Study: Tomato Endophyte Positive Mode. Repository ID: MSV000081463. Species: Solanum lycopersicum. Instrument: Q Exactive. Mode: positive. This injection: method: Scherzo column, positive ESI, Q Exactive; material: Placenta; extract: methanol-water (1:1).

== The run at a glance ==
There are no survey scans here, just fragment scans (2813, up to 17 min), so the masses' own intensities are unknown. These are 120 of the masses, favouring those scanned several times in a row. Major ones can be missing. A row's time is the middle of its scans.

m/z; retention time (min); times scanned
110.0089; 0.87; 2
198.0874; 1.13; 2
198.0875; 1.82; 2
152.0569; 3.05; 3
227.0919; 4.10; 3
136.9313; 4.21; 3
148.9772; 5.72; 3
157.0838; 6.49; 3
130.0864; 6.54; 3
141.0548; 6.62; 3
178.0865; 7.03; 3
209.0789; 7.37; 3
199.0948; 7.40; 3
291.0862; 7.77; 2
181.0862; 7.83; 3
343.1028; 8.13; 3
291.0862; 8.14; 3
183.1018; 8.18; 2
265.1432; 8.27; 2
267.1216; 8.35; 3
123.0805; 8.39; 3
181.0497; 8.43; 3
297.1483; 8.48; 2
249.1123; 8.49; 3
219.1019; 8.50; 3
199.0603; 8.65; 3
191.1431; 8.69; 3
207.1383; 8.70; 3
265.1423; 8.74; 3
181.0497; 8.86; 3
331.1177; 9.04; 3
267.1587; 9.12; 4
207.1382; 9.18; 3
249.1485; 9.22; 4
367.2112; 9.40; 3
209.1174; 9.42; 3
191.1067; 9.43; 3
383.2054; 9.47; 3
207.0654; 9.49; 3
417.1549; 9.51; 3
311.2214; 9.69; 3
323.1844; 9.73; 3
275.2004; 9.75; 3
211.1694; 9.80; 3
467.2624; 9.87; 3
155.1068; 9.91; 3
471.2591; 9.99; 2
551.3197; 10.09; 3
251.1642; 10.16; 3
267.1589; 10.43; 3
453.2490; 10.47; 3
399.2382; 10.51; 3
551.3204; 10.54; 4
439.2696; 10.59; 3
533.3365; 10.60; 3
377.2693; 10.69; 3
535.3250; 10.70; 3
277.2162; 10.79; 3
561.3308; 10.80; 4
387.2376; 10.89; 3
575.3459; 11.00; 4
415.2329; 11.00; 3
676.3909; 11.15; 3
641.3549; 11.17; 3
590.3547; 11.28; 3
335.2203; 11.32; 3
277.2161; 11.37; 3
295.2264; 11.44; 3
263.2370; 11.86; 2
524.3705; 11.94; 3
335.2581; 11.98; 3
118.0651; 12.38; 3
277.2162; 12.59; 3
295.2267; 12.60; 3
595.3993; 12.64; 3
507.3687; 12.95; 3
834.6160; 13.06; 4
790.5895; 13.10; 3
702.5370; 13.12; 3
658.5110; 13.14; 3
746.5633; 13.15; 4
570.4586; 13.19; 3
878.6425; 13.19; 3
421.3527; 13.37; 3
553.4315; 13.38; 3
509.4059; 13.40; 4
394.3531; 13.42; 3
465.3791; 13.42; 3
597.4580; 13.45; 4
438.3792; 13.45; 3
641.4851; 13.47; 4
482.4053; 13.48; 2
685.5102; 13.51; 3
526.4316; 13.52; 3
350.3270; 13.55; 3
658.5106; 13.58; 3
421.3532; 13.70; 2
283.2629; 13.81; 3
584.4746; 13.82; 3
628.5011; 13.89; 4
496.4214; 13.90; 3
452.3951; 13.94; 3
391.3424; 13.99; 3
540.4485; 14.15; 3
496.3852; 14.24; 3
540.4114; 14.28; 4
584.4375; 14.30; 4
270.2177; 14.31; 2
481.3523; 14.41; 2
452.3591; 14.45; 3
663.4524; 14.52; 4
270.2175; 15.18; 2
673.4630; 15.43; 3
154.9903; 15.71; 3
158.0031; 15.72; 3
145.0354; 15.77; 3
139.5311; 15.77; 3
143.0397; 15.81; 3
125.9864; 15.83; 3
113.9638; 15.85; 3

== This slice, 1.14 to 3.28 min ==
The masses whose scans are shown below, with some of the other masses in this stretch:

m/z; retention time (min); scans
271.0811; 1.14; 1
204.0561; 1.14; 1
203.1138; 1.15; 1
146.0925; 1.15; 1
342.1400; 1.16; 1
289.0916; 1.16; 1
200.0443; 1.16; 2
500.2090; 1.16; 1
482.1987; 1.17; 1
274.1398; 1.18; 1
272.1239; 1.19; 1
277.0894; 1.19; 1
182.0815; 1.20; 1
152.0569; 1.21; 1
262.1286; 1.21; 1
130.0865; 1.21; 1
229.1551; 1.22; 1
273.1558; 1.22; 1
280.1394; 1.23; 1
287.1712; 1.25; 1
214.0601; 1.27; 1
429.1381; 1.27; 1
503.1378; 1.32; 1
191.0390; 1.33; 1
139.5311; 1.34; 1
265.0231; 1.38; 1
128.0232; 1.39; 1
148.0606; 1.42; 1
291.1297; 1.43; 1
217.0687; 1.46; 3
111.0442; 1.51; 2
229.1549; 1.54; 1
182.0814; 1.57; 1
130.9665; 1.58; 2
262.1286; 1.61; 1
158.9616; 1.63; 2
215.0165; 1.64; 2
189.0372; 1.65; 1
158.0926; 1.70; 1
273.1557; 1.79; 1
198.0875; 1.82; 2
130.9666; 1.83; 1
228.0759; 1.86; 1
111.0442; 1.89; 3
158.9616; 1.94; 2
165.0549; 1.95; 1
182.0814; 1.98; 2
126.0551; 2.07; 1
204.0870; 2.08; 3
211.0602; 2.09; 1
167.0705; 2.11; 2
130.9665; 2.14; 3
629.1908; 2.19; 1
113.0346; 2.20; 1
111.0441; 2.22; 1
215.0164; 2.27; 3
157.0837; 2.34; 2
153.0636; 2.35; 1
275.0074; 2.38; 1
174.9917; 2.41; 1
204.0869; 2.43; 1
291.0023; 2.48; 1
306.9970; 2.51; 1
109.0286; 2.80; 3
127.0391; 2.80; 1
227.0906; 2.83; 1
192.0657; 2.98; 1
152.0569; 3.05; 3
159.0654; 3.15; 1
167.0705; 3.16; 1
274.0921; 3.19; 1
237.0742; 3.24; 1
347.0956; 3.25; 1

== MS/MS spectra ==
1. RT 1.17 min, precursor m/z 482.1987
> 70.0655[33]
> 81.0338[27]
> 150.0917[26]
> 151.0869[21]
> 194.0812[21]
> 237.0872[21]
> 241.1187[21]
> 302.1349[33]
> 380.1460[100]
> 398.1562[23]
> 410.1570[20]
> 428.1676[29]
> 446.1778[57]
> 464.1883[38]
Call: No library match. No formula scored well. Mass differences fit H2O to 464.1883, 2 H2O to 446.1778, 3 H2O to 428.1676, C6H12O6 to 302.1349. Small ions: 151.0869 C8H11N2O+, 150.0917 C9H12NO+, 81.0338 C5H5O+, 70.0655 C4H8N+. Often a marker: 70.0655 (proline immonium); isomers are possible.

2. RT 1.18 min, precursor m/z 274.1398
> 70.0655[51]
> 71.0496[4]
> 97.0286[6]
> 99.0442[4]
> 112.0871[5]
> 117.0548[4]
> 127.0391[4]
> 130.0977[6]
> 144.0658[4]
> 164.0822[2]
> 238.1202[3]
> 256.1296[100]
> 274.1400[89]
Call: Composition C11H20N3O5+; not identified further. Estimated probability 0.96.
Fragment ions:
- 70.0655: C4H8N+
- 97.0286: C5H5O2+ (loss of C6H15N3O3)
- 112.0871: C5H10N3+ (loss of C6H10O5)
- 130.0977: C5H12N3O+ (loss of C6H8O4)
- 144.0658: C6H10NO3+ (loss of C5H10N2O2)
- 256.1296: C11H18N3O4+ (loss of H2O)
- 274.1400: C11H20N3O5+ (precursor)

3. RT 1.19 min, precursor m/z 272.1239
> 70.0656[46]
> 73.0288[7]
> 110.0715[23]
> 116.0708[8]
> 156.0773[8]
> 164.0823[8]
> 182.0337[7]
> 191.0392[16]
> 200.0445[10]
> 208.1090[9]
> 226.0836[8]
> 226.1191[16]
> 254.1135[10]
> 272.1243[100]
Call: Ion formula probably C11H18N3O5+. Estimated probability 0.88.
Fragment ions:
- 70.0656: C4H8N+
- 73.0288: C3H5O2+ (loss of C8H13N3O3)
- 110.0715: C5H8N3+ (loss of C6H10O5)
- 116.0708: C5H10NO2+ (loss of C6H8N2O3)
- 156.0773: C6H10N3O2+ (loss of C5H8O3)
- 164.0823: C8H10N3O+ (loss of C3H8O4)
- 208.1090: C10H14N3O2+ (loss of CH2O2 + H2O)
- 226.1191: C10H16N3O3+ (loss of CH2O2)
- 254.1135: C11H16N3O4+ (loss of H2O)
- 272.1243: C11H18N3O5+ (precursor)

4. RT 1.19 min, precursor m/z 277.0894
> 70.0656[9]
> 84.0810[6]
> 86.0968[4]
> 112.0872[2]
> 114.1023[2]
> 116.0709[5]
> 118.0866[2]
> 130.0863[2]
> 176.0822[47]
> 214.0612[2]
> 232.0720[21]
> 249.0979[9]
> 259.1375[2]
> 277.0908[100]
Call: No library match. No formula scored well. Small ions: 116.0709 C5H10NO2+, 86.0968 C5H12N+, 84.0810 C5H10N+, 70.0656 C4H8N+. Often a marker: 70.0656 (proline immonium); isomers are possible.

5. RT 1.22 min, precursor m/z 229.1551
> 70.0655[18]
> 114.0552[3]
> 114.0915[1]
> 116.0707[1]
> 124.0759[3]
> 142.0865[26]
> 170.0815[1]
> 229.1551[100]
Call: [M]+ of C11H21N2O3; best candidate, uncertain: Tmap, CC(C(=O)N1CCCC1C(=O)[O-])[N+](C)(C)C. Estimated probability 0.69.
Fragment ions:
- 70.0655: C4H8N+ (loss of C7H13NO3)
- 114.0552: C5H8NO2+ (loss of C6H13NO)
- 124.0759: C7H10NO+ (loss of C4H11NO2)
- 142.0865: C7H12NO2+ (loss of C4H9NO)
- 170.0815: C8H12NO3+ (loss of C3H9N)
- 229.1551: C11H21N2O3+ (precursor)
Chance of each structure for C11H20N2O3 [M]+:
- 0.69 Tmap, CC(C(=O)N1CCCC1C(=O)[O-])[N+](C)(C)C
- 0.31 none of these

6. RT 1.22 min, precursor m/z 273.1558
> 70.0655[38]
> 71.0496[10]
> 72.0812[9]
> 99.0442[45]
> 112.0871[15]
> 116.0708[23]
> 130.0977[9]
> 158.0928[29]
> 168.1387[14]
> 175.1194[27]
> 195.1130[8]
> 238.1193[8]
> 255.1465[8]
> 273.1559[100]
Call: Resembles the [M+H]+ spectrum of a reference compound (CCC=CC(=O)NC(CCCNC(=N)N)C(=O)O, m/z 257.1608); the precursor differs by +O. Formula C11H20N4O4, [M+H]+. Treat the relationship as a lead only.
Fragment ions:
- 70.0655: C4H8N+
- 71.0496: C4H7O+
- 72.0812: C4H10N+
- 99.0442: C5H7O2+ (loss of C6H14N4O2)
- 112.0871: C5H10N3+ (loss of C6H11NO4)
- 116.0708: C5H10NO2+ (loss of C6H11N3O2)
- 130.0977: C5H12N3O+ (loss of C6H9NO3)
- 158.0928: C6H12N3O2+ (loss of C5H9NO2)
- 175.1194: C6H15N4O2+ (loss of C5H6O2)
- 195.1130: C10H15N2O2+ (loss of CH6N2O2)
- 255.1465: C11H19N4O3+ (loss of H2O)
- 273.1559: C11H21N4O4+ (precursor)

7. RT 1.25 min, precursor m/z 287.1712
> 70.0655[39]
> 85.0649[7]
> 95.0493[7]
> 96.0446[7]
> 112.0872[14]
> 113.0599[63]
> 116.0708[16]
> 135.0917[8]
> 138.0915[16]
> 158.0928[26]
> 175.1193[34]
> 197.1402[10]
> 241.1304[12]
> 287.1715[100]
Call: C12H23N4O4+; most likely C12H22N4O4 as [M+H]+. No structure assigned. Estimated probability 0.93.
Fragment ions:
- 70.0655: C4H8N+
- 85.0649: C5H9O+
- 95.0493: C6H7O+ (loss of C6H16N4O3)
- 96.0446: C5H6NO+ (loss of C7H17N3O3)
- 112.0872: C5H10N3+ (loss of C7H13NO4)
- 113.0599: C6H9O2+ (loss of C6H14N4O2)
- 116.0708: C5H10NO2+ (loss of C7H13N3O2)
- 135.0917: C8H11N2+ (loss of C4H12N2O4)
- 138.0915: C8H12NO+ (loss of C4H11N3O3)
- 158.0928: C6H12N3O2+ (loss of C6H11NO2)
- 175.1193: C6H15N4O2+ (loss of C6H8O2)
- 197.1402: C9H17N4O+ (loss of C3H6O3)
- 241.1304: C10H17N4O3+ (loss of C2H6O)
- 287.1715: C12H23N4O4+ (precursor)
Chance of each structure for C12H22N4O4 [M+H]+:
- 0.13 CC(=O)CCCC(=O)NC(CCCNC(=N)N)C(=O)O (in silico)
- 0.03 CCC(=O)CCC(=O)NC(CCCNC(=N)N)C(=O)O (in silico)
- 0.84 none of these

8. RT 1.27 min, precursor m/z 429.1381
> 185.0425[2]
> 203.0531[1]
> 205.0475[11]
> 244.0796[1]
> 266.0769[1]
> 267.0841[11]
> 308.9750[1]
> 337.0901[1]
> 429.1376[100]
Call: [M+Na]+ of C17H26O11; a weak lead is COc1cc(C(O)C(O)CO)cc(OC)c1OC1OC(CO)C(O)C(O)C1O or something close to it. Estimated probability 0.68.
Fragment ions:
- 185.0425: C6H10NaO5+
- 203.0531: C6H12NaO6+
- 205.0475: C9H10NaO4+
- 266.0769: C11H15NaO6+•
- 267.0841: C11H16NaO6+ (loss of C6H10O5)
- 337.0901: C14H18NaO8+ (loss of C3H8O3)
- 429.1376: C17H26NaO11+ (precursor)

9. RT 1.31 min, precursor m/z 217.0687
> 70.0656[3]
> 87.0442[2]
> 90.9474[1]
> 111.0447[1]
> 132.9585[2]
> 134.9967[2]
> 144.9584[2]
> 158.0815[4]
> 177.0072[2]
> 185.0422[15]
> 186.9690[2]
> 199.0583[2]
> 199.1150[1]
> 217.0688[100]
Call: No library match. No formula scored well. Mass differences fit H2O to 199.0583, CH4O to 185.0422. Small ions: 87.0442 C4H7O2+, 70.0656 C4H8N+. Often a marker: 70.0656 (proline immonium); isomers are possible.

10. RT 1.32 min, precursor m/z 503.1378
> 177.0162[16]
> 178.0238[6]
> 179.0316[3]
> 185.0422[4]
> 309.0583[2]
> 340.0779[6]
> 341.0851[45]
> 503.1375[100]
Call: C19H28NaO14+; most likely C19H28O14 as [M+Na]+. No structure assigned. Estimated probability 0.99.
Fragment ions:
- 177.0162: C7H6NaO4+
- 178.0238: C7H7NaO4+•
- 179.0316: C7H8NaO4+
- 185.0422: C6H10NaO5+
- 309.0583: C12H14NaO8+ (loss of C7H14O6)
- 340.0779: C13H17NaO9+•
- 341.0851: C13H18NaO9+ (loss of C6H10O5)
- 503.1375: C19H28NaO14+ (precursor)
Chance of each structure for C19H28O14 [M+Na]+:
- 0.11 COc1cc(O)cc(OC2OC(CO)C(O)C(O)C2O)c1OC1OC(CO)C(O)C(O)C1O (in silico)
- 0.04 COc1c(OC2OC(CO)C(O)C(O)C2O)ccc(OC2OC(CO)C(O)C(O)C2O)c1O (in silico)
- 0.04 COc1cc(OC2OC(CO)C(O)C(O)C2O)cc(O)c1OC1OC(CO)C(O)C(O)C1O (in silico)
- 0.81 none of these

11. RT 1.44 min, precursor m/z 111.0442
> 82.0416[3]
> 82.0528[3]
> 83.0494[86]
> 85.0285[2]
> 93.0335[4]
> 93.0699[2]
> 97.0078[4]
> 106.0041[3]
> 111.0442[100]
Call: C6H7O2+; most likely C6H6O2 as [M+H]+. No structure assigned. Estimated probability 0.82.
Fragment ions:
- 83.0494: C5H7O+ (loss of CO)
- 93.0335: C6H5O+ (loss of H2O)
- 111.0442: C6H7O2+ (precursor)
Chance of each structure for C6H6O2 [M+H]+:
- 0.09 Hydroquinone, Oc1ccc(O)cc1
- 0.06 Resorcinol, Oc1cccc(O)c1
- 0.06 Catechol, Oc1ccccc1O
- 0.04 5-Methylfurfural, Cc1ccc(C=O)o1
- 0.75 none of these

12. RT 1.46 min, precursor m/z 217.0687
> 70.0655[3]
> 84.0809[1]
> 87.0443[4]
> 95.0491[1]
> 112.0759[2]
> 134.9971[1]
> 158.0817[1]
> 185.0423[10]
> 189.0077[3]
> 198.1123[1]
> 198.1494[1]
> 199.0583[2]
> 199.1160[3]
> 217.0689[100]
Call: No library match. No formula scored well. Mass differences fit H2O to 199.0583, CH4O to 185.0423. Small ions: 112.0759 C6H10NO+, 95.0491 C6H7O+, 87.0443 C4H7O2+, 70.0655 C4H8N+. Often a marker: 70.0655 (proline immonium); isomers are possible.

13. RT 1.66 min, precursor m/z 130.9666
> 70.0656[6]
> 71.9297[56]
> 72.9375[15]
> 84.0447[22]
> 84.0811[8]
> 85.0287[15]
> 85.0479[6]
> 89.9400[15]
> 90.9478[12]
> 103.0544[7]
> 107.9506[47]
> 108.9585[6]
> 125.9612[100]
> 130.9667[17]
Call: Reads as inorganic or metal-containing ion. Estimated probability 0.80.

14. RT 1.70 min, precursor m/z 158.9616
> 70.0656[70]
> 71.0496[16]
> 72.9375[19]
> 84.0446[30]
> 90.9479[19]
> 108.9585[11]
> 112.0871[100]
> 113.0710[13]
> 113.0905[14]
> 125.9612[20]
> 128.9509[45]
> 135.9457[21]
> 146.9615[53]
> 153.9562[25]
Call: Reads as salt cluster ion. A better scan would help confirm this. Estimated probability 0.78.

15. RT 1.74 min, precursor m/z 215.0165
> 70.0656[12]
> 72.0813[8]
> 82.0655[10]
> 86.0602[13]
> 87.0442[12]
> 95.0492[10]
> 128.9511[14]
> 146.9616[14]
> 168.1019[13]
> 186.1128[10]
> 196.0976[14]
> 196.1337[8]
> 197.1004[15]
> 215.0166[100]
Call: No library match. No formula scored well. Small ions: 87.0442 C4H7O2+.

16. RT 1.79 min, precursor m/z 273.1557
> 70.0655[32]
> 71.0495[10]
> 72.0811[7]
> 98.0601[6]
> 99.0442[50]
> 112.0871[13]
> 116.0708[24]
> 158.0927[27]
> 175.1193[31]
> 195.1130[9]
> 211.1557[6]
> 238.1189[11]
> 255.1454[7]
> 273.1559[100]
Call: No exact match. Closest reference: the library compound, CCC=CC(=O)NC(CCCNC(=N)N)C(=O)O ([M+H]+ 257.1608), shifted by +15.9949 (+O). That gives C11H20N4O4 ([M+H]+). Probably an extra oxygen (hydroxylated or oxidized form); the site is not known. The scaffold is a hypothesis.
Fragment ions:
- 70.0655: C4H8N+
- 71.0495: C4H7O+
- 72.0811: C4H10N+
- 98.0601: C5H8NO+ (loss of C6H13N3O3)
- 99.0442: C5H7O2+ (loss of C6H14N4O2)
- 112.0871: C5H10N3+ (loss of C6H11NO4)
- 116.0708: C5H10NO2+ (loss of C6H11N3O2)
- 158.0927: C6H12N3O2+ (loss of C5H9NO2)
- 175.1193: C6H15N4O2+ (loss of C5H6O2)
- 195.1130: C10H15N2O2+ (loss of CH6N2O2)
- 255.1454: C11H19N4O3+ (loss of H2O)
- 273.1559: C11H21N4O4+ (precursor)

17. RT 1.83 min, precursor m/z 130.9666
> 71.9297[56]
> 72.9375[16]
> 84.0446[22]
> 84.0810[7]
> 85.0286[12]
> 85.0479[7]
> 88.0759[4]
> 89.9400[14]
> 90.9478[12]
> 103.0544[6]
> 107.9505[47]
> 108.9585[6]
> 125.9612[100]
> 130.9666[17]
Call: Reads as inorganic or metal-containing ion. Estimated probability 0.80.

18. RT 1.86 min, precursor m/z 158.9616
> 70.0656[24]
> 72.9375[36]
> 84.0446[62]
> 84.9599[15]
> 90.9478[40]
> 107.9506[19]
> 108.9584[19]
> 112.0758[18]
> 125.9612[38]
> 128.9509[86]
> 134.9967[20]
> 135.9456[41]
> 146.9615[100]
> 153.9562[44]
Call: Reads as salt cluster ion. Estimated probability 0.80.

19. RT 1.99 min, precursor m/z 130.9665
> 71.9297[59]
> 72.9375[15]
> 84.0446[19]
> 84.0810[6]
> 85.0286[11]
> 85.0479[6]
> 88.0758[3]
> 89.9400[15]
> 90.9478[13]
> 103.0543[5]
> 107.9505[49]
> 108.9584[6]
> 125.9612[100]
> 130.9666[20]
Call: Reads as inorganic or metal-containing ion. Estimated probability 0.80.

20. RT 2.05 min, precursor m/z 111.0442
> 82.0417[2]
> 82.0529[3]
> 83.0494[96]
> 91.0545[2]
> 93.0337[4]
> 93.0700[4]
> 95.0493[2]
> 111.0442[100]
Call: C6H7O2+; most likely C6H6O2 as [M+H]+. No structure assigned. Estimated probability 0.82.
Fragment ions:
- 83.0494: C5H7O+ (loss of CO)
- 93.0337: C6H5O+ (loss of H2O)
- 111.0442: C6H7O2+ (precursor)
Chance of each structure for C6H6O2 [M+H]+:
- 0.09 Hydroquinone, Oc1ccc(O)cc1
- 0.06 Resorcinol, Oc1cccc(O)c1
- 0.06 Catechol, Oc1ccccc1O
- 0.04 5-Methylfurfural, Cc1ccc(C=O)o1
- 0.75 none of these

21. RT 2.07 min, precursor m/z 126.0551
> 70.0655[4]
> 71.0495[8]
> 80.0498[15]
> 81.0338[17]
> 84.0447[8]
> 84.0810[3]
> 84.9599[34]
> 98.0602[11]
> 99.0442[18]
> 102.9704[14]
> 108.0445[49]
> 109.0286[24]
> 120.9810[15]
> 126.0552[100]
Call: Composition C6H8NO2+; not identified further. Estimated probability 0.93.
Fragment ions:
- 70.0655: C4H8N+ (loss of C2O2)
- 71.0495: C4H7O+ (loss of C2HNO)
- 80.0498: C5H6N+ (loss of CH2O2)
- 81.0338: C5H5O+ (loss of CH3NO)
- 84.0447: C4H6NO+ (loss of C2H2O)
- 98.0602: C5H8NO+ (loss of CO)
- 99.0442: C5H7O2+ (loss of HCN)
- 108.0445: C6H6NO+ (loss of H2O)
- 109.0286: C6H5O2+ (loss of NH3)
- 126.0552: C6H8NO2+ (precursor)

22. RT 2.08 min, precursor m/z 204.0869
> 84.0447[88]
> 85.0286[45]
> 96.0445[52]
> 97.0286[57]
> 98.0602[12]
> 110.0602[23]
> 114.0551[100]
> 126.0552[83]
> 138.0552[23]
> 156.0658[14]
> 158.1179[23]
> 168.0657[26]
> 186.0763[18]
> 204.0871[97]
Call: Composition C8H14NO5+; not identified further. Estimated probability 1.00.
Fragment ions:
- 84.0447: C4H6NO+ (loss of C4H8O4)
- 85.0286: C4H5O2+ (loss of C4H9NO3)
- 96.0445: C5H6NO+ (loss of C3H8O4)
- 97.0286: C5H5O2+ (loss of C3H9NO3)
- 98.0602: C5H8NO+ (loss of C3H6O4)
- 110.0602: C6H8NO+ (loss of C2H6O4)
- 114.0551: C5H8NO2+ (loss of C3H6O3)
- 126.0552: C6H8NO2+ (loss of C2H6O3)
- 138.0552: C7H8NO2+
- 156.0658: C7H10NO3+ (loss of CH4O2)
- 168.0657: C8H10NO3+ (loss of 2 H2O)
- 186.0763: C8H12NO4+ (loss of H2O)
- 204.0871: C8H14NO5+ (precursor)
Chance of each structure:
- 0.20 CC1=NC2C(O1)OC(CO)C(O)C2O as [M+H]+
- 0.05 N-acetylglucosamine, CC(=O)NC1C(O)OC(CO)C(O)C1O as [M+H-H2O]+
- 0.75 none of these

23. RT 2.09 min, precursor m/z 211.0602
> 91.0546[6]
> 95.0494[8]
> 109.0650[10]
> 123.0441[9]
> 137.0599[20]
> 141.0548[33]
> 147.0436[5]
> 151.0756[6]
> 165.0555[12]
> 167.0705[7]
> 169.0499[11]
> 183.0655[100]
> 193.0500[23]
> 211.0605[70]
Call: Composition C10H11O5+; not identified further. Estimated probability 1.00.
Fragment ions:
- 91.0546: C7H7+ (loss of C3H4O5)
- 95.0494: C6H7O+ (loss of C4H4O4)
- 109.0650: C7H9O+ (loss of C3H2O4)
- 123.0441: C7H7O2+ (loss of C3H4O3)
- 137.0599: C8H9O2+ (loss of C2H2O3)
- 141.0548: C7H9O3+ (loss of C3H2O2)
- 147.0436: C9H7O2+ (loss of CH2O2 + H2O)
- 165.0555: C9H9O3+ (loss of CH2O2)
- 167.0705: C9H11O3+ (loss of CO2)
- 169.0499: C8H9O4+ (loss of C2H2O)
- 183.0655: C9H11O4+ (loss of CO)
- 193.0500: C10H9O4+ (loss of H2O)
- 211.0605: C10H11O5+ (precursor)

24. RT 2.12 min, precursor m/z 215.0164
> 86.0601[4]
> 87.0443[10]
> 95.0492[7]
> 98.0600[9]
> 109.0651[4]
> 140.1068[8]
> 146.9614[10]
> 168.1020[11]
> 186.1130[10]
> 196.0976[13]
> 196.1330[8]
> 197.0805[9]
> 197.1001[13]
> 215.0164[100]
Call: Reads as inorganic or metal-containing ion. A better scan would help confirm this. Estimated probability 0.78.

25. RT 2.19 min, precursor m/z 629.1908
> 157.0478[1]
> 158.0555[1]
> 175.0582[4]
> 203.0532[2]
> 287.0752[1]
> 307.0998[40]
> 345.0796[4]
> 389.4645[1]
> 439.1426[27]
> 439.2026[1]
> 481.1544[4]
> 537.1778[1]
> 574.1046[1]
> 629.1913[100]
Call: C22H38NaO19+; most likely C22H38O19 as [M+Na]+. No structure assigned. Estimated probability 0.99.
Fragment ions:
- 175.0582: C5H12NaO5+
- 203.0532: C6H12NaO6+
- 307.0998: C10H20NaO9+
- 345.0796: C12H18NaO10+
- 439.1426: C15H28NaO13+ (loss of C7H10O6)
- 629.1913: C22H38NaO19+ (precursor)
Chance of each structure for C22H38O19 [M+Na]+:
- 0.45 COC1C(C(=O)O)OC(OC2C(OC3COC(OC(CO)C(O)C(O)CO)C(O)C3O)OCC(O)C2O)C(O)C1O
- 0.55 none of these

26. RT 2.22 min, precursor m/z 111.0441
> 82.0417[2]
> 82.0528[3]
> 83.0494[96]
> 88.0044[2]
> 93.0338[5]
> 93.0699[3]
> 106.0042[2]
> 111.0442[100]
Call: Composition C6H7O2+; not identified further. Estimated probability 1.00.
Fragment ions:
- 83.0494: C5H7O+ (loss of CO)
- 93.0338: C6H5O+ (loss of H2O)
- 111.0442: C6H7O2+ (precursor)

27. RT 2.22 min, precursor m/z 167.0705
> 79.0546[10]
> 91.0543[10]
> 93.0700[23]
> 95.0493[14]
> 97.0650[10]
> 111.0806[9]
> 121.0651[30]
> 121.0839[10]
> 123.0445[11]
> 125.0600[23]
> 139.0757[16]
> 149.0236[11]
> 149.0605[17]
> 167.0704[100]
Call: Composition C9H11O3+; not identified further. Estimated probability 1.00.
Fragment ions:
- 79.0546: C6H7+ (loss of C3H4O3)
- 91.0543: C7H7+ (loss of C2H4O3)
- 93.0700: C7H9+ (loss of C2H2O3)
- 95.0493: C6H7O+ (loss of C3H4O2)
- 97.0650: C6H9O+ (loss of C3H2O2)
- 111.0806: C7H11O+ (loss of C2O2)
- 121.0651: C8H9O+ (loss of CH2O2)
- 123.0445: C7H7O2+ (loss of C2H4O)
- 125.0600: C7H9O2+ (loss of C2H2O)
- 139.0757: C8H11O2+ (loss of CO)
- 149.0605: C9H9O2+ (loss of H2O)
- 167.0704: C9H11O3+ (precursor)

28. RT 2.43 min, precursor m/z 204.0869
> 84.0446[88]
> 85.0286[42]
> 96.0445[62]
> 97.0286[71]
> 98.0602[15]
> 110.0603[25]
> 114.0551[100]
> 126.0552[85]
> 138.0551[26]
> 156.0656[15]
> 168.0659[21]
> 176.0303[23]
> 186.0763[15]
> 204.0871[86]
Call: Composition C8H14NO5+; not identified further. Estimated probability 1.00.
Fragment ions:
- 84.0446: C4H6NO+ (loss of C4H8O4)
- 85.0286: C4H5O2+ (loss of C4H9NO3)
- 96.0445: C5H6NO+ (loss of C3H8O4)
- 97.0286: C5H5O2+ (loss of C3H9NO3)
- 98.0602: C5H8NO+ (loss of C3H6O4)
- 110.0603: C6H8NO+ (loss of C2H6O4)
- 114.0551: C5H8NO2+ (loss of C3H6O3)
- 126.0552: C6H8NO2+ (loss of C2H6O3)
- 138.0551: C7H8NO2+
- 156.0656: C7H10NO3+ (loss of CH4O2)
- 168.0659: C8H10NO3+ (loss of 2 H2O)
- 186.0763: C8H12NO4+ (loss of H2O)
- 204.0871: C8H14NO5+ (precursor)
Chance of each structure:
- 0.20 CC1=NC2C(O1)OC(CO)C(O)C2O as [M+H]+
- 0.05 N-acetylglucosamine, CC(=O)NC1C(O)OC(CO)C(O)C1O as [M+H-H2O]+
- 0.75 none of these

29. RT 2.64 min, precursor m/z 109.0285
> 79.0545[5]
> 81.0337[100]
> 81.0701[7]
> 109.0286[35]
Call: Composition C6H5O2+; not identified further. Estimated probability 1.00.
Fragment ions:
- 81.0337: C5H5O+ (loss of CO)
- 109.0286: C6H5O2+ (precursor)
Chance of each structure:
- 0.23 1,4-benzoquinone, O=C1C=CC(=O)C=C1 as [M+H]+
- 0.15 1,2-Benzoquinone, O=C1C=CC=CC1=O as [M+H]+
- 0.14 5-Hydroxymethyl-2-furancarboxaldehyde, O=Cc1ccc(CO)o1 as [M+H-H2O]+
- 0.04 Pyrogallol, Oc1cccc(O)c1O as [M+H-H2O]+
- 0.03 Hydroxyquinol, Oc1ccc(O)c(O)c1 as [M+H-H2O]+
- 0.41 none of these

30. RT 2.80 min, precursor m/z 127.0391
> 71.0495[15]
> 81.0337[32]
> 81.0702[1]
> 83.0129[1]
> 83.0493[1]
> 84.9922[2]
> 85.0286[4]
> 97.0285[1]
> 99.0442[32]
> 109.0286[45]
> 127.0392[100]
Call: Composition C6H7O3+; not identified further. Estimated probability 1.00.
Fragment ions:
- 71.0495: C4H7O+ (loss of C2O2)
- 81.0337: C5H5O+ (loss of CH2O2)
- 85.0286: C4H5O2+ (loss of C2H2O)
- 99.0442: C5H7O2+ (loss of CO)
- 109.0286: C6H5O2+ (loss of H2O)
- 127.0392: C6H7O3+ (precursor)

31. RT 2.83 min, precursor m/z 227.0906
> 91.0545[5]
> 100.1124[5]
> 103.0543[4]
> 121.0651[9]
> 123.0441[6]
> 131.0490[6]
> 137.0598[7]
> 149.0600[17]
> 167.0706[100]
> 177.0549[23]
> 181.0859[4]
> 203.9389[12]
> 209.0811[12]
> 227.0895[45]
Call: Composition C11H15O5+; not identified further. Estimated probability 1.00.
Fragment ions:
- 91.0545: C7H7+ (loss of C4H8O5)
- 103.0543: C8H7+ (loss of C3H8O5)
- 121.0651: C8H9O+ (loss of C3H6O4)
- 123.0441: C7H7O2+ (loss of C4H8O3)
- 131.0490: C9H7O+
- 137.0598: C8H9O2+ (loss of C3H6O3)
- 149.0600: C9H9O2+ (loss of C2H6O3)
- 167.0706: C9H11O3+ (loss of C2H4O2)
- 177.0549: C10H9O3+
- 209.0811: C11H13O4+ (loss of H2O)
- 227.0895: C11H15O5+ (precursor)

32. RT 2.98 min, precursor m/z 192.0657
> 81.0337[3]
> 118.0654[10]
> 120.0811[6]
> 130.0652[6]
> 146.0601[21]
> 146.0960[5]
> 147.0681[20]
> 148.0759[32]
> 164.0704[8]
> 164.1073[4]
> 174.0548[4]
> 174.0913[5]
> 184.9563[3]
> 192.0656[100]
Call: Composition C10H10NO3+; not identified further. Estimated probability 0.99.
Fragment ions:
- 81.0337: C5H5O+ (loss of C5H5NO2)
- 118.0654: C8H8N+ (loss of C2H2O3)
- 120.0811: C8H10N+ (loss of C2O3)
- 130.0652: C9H8N+ (loss of CH2O3)
- 146.0601: C9H8NO+ (loss of CH2O2)
- 147.0681: C9H9NO+•
- 148.0759: C9H10NO+ (loss of CO2)
- 164.0704: C9H10NO2+ (loss of CO)
- 174.0548: C10H8NO2+ (loss of H2O)
- 192.0656: C10H10NO3+ (precursor)

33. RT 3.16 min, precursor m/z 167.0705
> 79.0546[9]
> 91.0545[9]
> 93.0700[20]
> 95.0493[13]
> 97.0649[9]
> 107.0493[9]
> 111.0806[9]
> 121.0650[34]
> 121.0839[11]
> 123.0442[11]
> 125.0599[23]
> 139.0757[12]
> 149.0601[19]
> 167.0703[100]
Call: Composition C9H11O3+; not identified further. Estimated probability 1.00.
Fragment ions:
- 79.0546: C6H7+ (loss of C3H4O3)
- 91.0545: C7H7+ (loss of C2H4O3)
- 93.0700: C7H9+ (loss of C2H2O3)
- 95.0493: C6H7O+ (loss of C3H4O2)
- 97.0649: C6H9O+ (loss of C3H2O2)
- 107.0493: C7H7O+ (loss of C2H4O2)
- 111.0806: C7H11O+ (loss of C2O2)
- 121.0650: C8H9O+ (loss of CH2O2)
- 123.0442: C7H7O2+ (loss of C2H4O)
- 125.0599: C7H9O2+ (loss of C2H2O)
- 139.0757: C8H11O2+ (loss of CO)
- 149.0601: C9H9O2+ (loss of H2O)
- 167.0703: C9H11O3+ (precursor)

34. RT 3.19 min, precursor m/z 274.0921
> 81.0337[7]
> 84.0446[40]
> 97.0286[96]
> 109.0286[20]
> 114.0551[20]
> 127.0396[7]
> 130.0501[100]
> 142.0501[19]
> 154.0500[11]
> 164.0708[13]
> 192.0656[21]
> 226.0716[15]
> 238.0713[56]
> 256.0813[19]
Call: Composition C11H16NO7+; not identified further. Estimated probability 0.99. Likely class: Carboxylic acids and derivatives.
Fragment ions:
- 81.0337: C5H5O+ (loss of C6H11NO6)
- 84.0446: C4H6NO+ (loss of C7H10O6)
- 97.0286: C5H5O2+ (loss of C6H11NO5)
- 109.0286: C6H5O2+ (loss of C5H11NO5)
- 114.0551: C5H8NO2+ (loss of C6H8O5)
- 127.0396: C6H7O3+ (loss of C5H9NO4)
- 130.0501: C5H8NO3+ (loss of C6H8O4)
- 142.0501: C6H8NO3+ (loss of C5H8O4)
- 154.0500: C7H8NO3+ (loss of C4H8O4)
- 164.0708: C9H10NO2+ (loss of C2H6O5)
- 192.0656: C10H10NO3+
- 226.0716: C10H12NO5+ (loss of CH4O2)
- 238.0713: C11H12NO5+ (loss of 2 H2O)
- 256.0813: C11H14NO6+ (loss of H2O)
Chance of each structure for C11H17NO8 [M+H-H2O]+:
- 0.12 N-Fructosyl pyroglutamate, O=C(O)C1CCC(=O)N1CC1(O)OC(CO)C(O)C1O
- 0.07 O=C(O)C1CCC(=O)N1CC1(O)OCC(O)C(O)C1O
- 0.04 O=C(CN1C(=O)CCC1C(=O)O)C(O)C(O)C(O)CO
- 0.77 none of these

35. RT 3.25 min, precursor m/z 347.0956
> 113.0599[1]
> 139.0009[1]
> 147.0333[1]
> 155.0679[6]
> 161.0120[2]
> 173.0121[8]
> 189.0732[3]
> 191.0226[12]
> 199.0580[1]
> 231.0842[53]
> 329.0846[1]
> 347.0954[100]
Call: C12H20NaO10+; most likely C12H20O10 as [M+Na]+. No structure assigned. Estimated probability 0.90.
Fragment ions:
- 155.0679: C6H12NaO3+ (loss of C6H8O7)
- 189.0732: C6H14NaO5+ (loss of C6H6O5)
- 231.0842: C8H16NaO6+ (loss of C4H4O4)
- 347.0954: C12H20NaO10+ (precursor)

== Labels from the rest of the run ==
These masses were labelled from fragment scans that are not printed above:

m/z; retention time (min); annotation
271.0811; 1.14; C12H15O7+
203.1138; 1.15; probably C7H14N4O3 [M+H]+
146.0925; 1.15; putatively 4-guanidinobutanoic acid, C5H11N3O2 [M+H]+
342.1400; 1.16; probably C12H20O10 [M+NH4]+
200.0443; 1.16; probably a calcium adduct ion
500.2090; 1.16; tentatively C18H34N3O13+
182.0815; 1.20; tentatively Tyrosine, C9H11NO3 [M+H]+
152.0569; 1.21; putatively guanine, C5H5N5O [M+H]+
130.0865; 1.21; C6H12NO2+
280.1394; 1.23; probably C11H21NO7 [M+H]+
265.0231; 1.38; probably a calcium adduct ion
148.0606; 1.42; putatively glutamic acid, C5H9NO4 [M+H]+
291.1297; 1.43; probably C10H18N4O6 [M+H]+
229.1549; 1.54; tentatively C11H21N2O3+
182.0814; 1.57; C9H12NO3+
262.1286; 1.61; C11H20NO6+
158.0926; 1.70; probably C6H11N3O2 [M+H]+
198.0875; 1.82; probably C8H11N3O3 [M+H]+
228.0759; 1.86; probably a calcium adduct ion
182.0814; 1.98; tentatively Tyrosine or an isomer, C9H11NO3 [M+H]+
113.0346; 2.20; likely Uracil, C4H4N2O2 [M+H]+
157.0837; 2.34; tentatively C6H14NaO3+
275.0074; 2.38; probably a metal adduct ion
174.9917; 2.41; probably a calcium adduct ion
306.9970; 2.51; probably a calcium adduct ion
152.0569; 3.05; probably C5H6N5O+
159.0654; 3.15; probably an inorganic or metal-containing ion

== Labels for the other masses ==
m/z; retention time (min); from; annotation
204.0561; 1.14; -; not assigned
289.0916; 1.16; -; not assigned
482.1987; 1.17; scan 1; not assigned
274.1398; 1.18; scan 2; C11H20N3O5+
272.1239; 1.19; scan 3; tentatively C11H18N3O5+
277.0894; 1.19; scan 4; not assigned
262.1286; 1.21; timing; probably [M+H-H2O]+ of the molecule that gives 280.1394 (C11H21NO7)
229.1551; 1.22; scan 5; tentatively Tmap, C11H21N2O3 [M]+
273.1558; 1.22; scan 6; probably C11H20N4O4 [M+H]+
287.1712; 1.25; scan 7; probably C12H22N4O4 [M+H]+
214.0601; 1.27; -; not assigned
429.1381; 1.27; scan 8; tentatively COc1cc(C(O)C(O)CO)cc(OC)c1OC1OC(CO)C(O)C(O)C1O or an isomer, C17H26O11 [M+Na]+
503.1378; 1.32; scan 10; probably C19H28O14 [M+Na]+
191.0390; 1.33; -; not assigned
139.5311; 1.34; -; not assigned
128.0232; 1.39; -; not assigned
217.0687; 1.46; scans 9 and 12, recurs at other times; not assigned (perhaps background, or a peak's tail)
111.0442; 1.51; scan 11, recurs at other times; probably C6H6O2 [M+H]+ (perhaps background, or a peak's tail)
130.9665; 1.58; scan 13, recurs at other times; probably an inorganic or metal-containing ion (perhaps background, or a peak's tail)
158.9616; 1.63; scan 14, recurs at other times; probably a salt cluster ion (perhaps background, or a peak's tail)
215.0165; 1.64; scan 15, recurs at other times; not assigned (perhaps background, or a peak's tail)
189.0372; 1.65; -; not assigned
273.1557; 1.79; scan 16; probably C11H20N4O4 [M+H]+
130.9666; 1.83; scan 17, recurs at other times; probably an inorganic or metal-containing ion (perhaps background, or a peak's tail)
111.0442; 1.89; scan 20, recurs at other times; probably C6H6O2 [M+H]+ (perhaps background, or a peak's tail)
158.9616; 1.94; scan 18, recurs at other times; probably a salt cluster ion (perhaps background, or a peak's tail)
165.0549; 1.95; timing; probably [M+H-NH3]+ of the molecule that gives 182.0814 (tentatively Tyrosine or an isomer)
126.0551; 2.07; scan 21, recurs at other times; C6H8NO2+ (perhaps background, or a peak's tail)
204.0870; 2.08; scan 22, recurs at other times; C8H14NO5+ (perhaps background, or a peak's tail)
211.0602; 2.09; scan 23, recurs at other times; C10H11O5+ (perhaps background, or a peak's tail)
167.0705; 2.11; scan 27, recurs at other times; C9H11O3+ (perhaps background, or a peak's tail)
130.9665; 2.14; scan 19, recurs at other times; probably an inorganic or metal-containing ion (perhaps background, or a peak's tail)
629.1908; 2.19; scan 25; probably C22H38O19 [M+Na]+
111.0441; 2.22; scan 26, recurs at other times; C6H7O2+ (perhaps background, or a peak's tail)
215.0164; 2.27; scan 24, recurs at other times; probably an inorganic or metal-containing ion (perhaps background, or a peak's tail)
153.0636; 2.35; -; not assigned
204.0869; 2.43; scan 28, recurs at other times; C8H14NO5+ (perhaps background, or a peak's tail)
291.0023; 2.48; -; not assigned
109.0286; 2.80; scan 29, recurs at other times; C6H5O2+ (perhaps background, or a peak's tail)
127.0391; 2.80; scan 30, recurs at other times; C6H7O3+ (perhaps background, or a peak's tail)
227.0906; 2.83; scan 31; C11H15O5+
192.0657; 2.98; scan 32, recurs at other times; C10H10NO3+ (perhaps background, or a peak's tail)
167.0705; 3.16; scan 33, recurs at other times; C9H11O3+ (perhaps background, or a peak's tail)
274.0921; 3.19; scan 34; C11H16NO7+
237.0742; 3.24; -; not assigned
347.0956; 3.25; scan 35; probably C12H20O10 [M+Na]+

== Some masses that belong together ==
- At 1.23 min, 2 masses probably come from one molecule, C11H21NO7: 280.1394 [M+H]+ and 262.1286 [M+H-H2O]+.
- At 1.98 min, 2 masses probably come from one molecule, tentatively Tyrosine or an isomer (C9H11NO3): 182.0814 [M+H]+ and 165.0549 [M+H-NH3]+.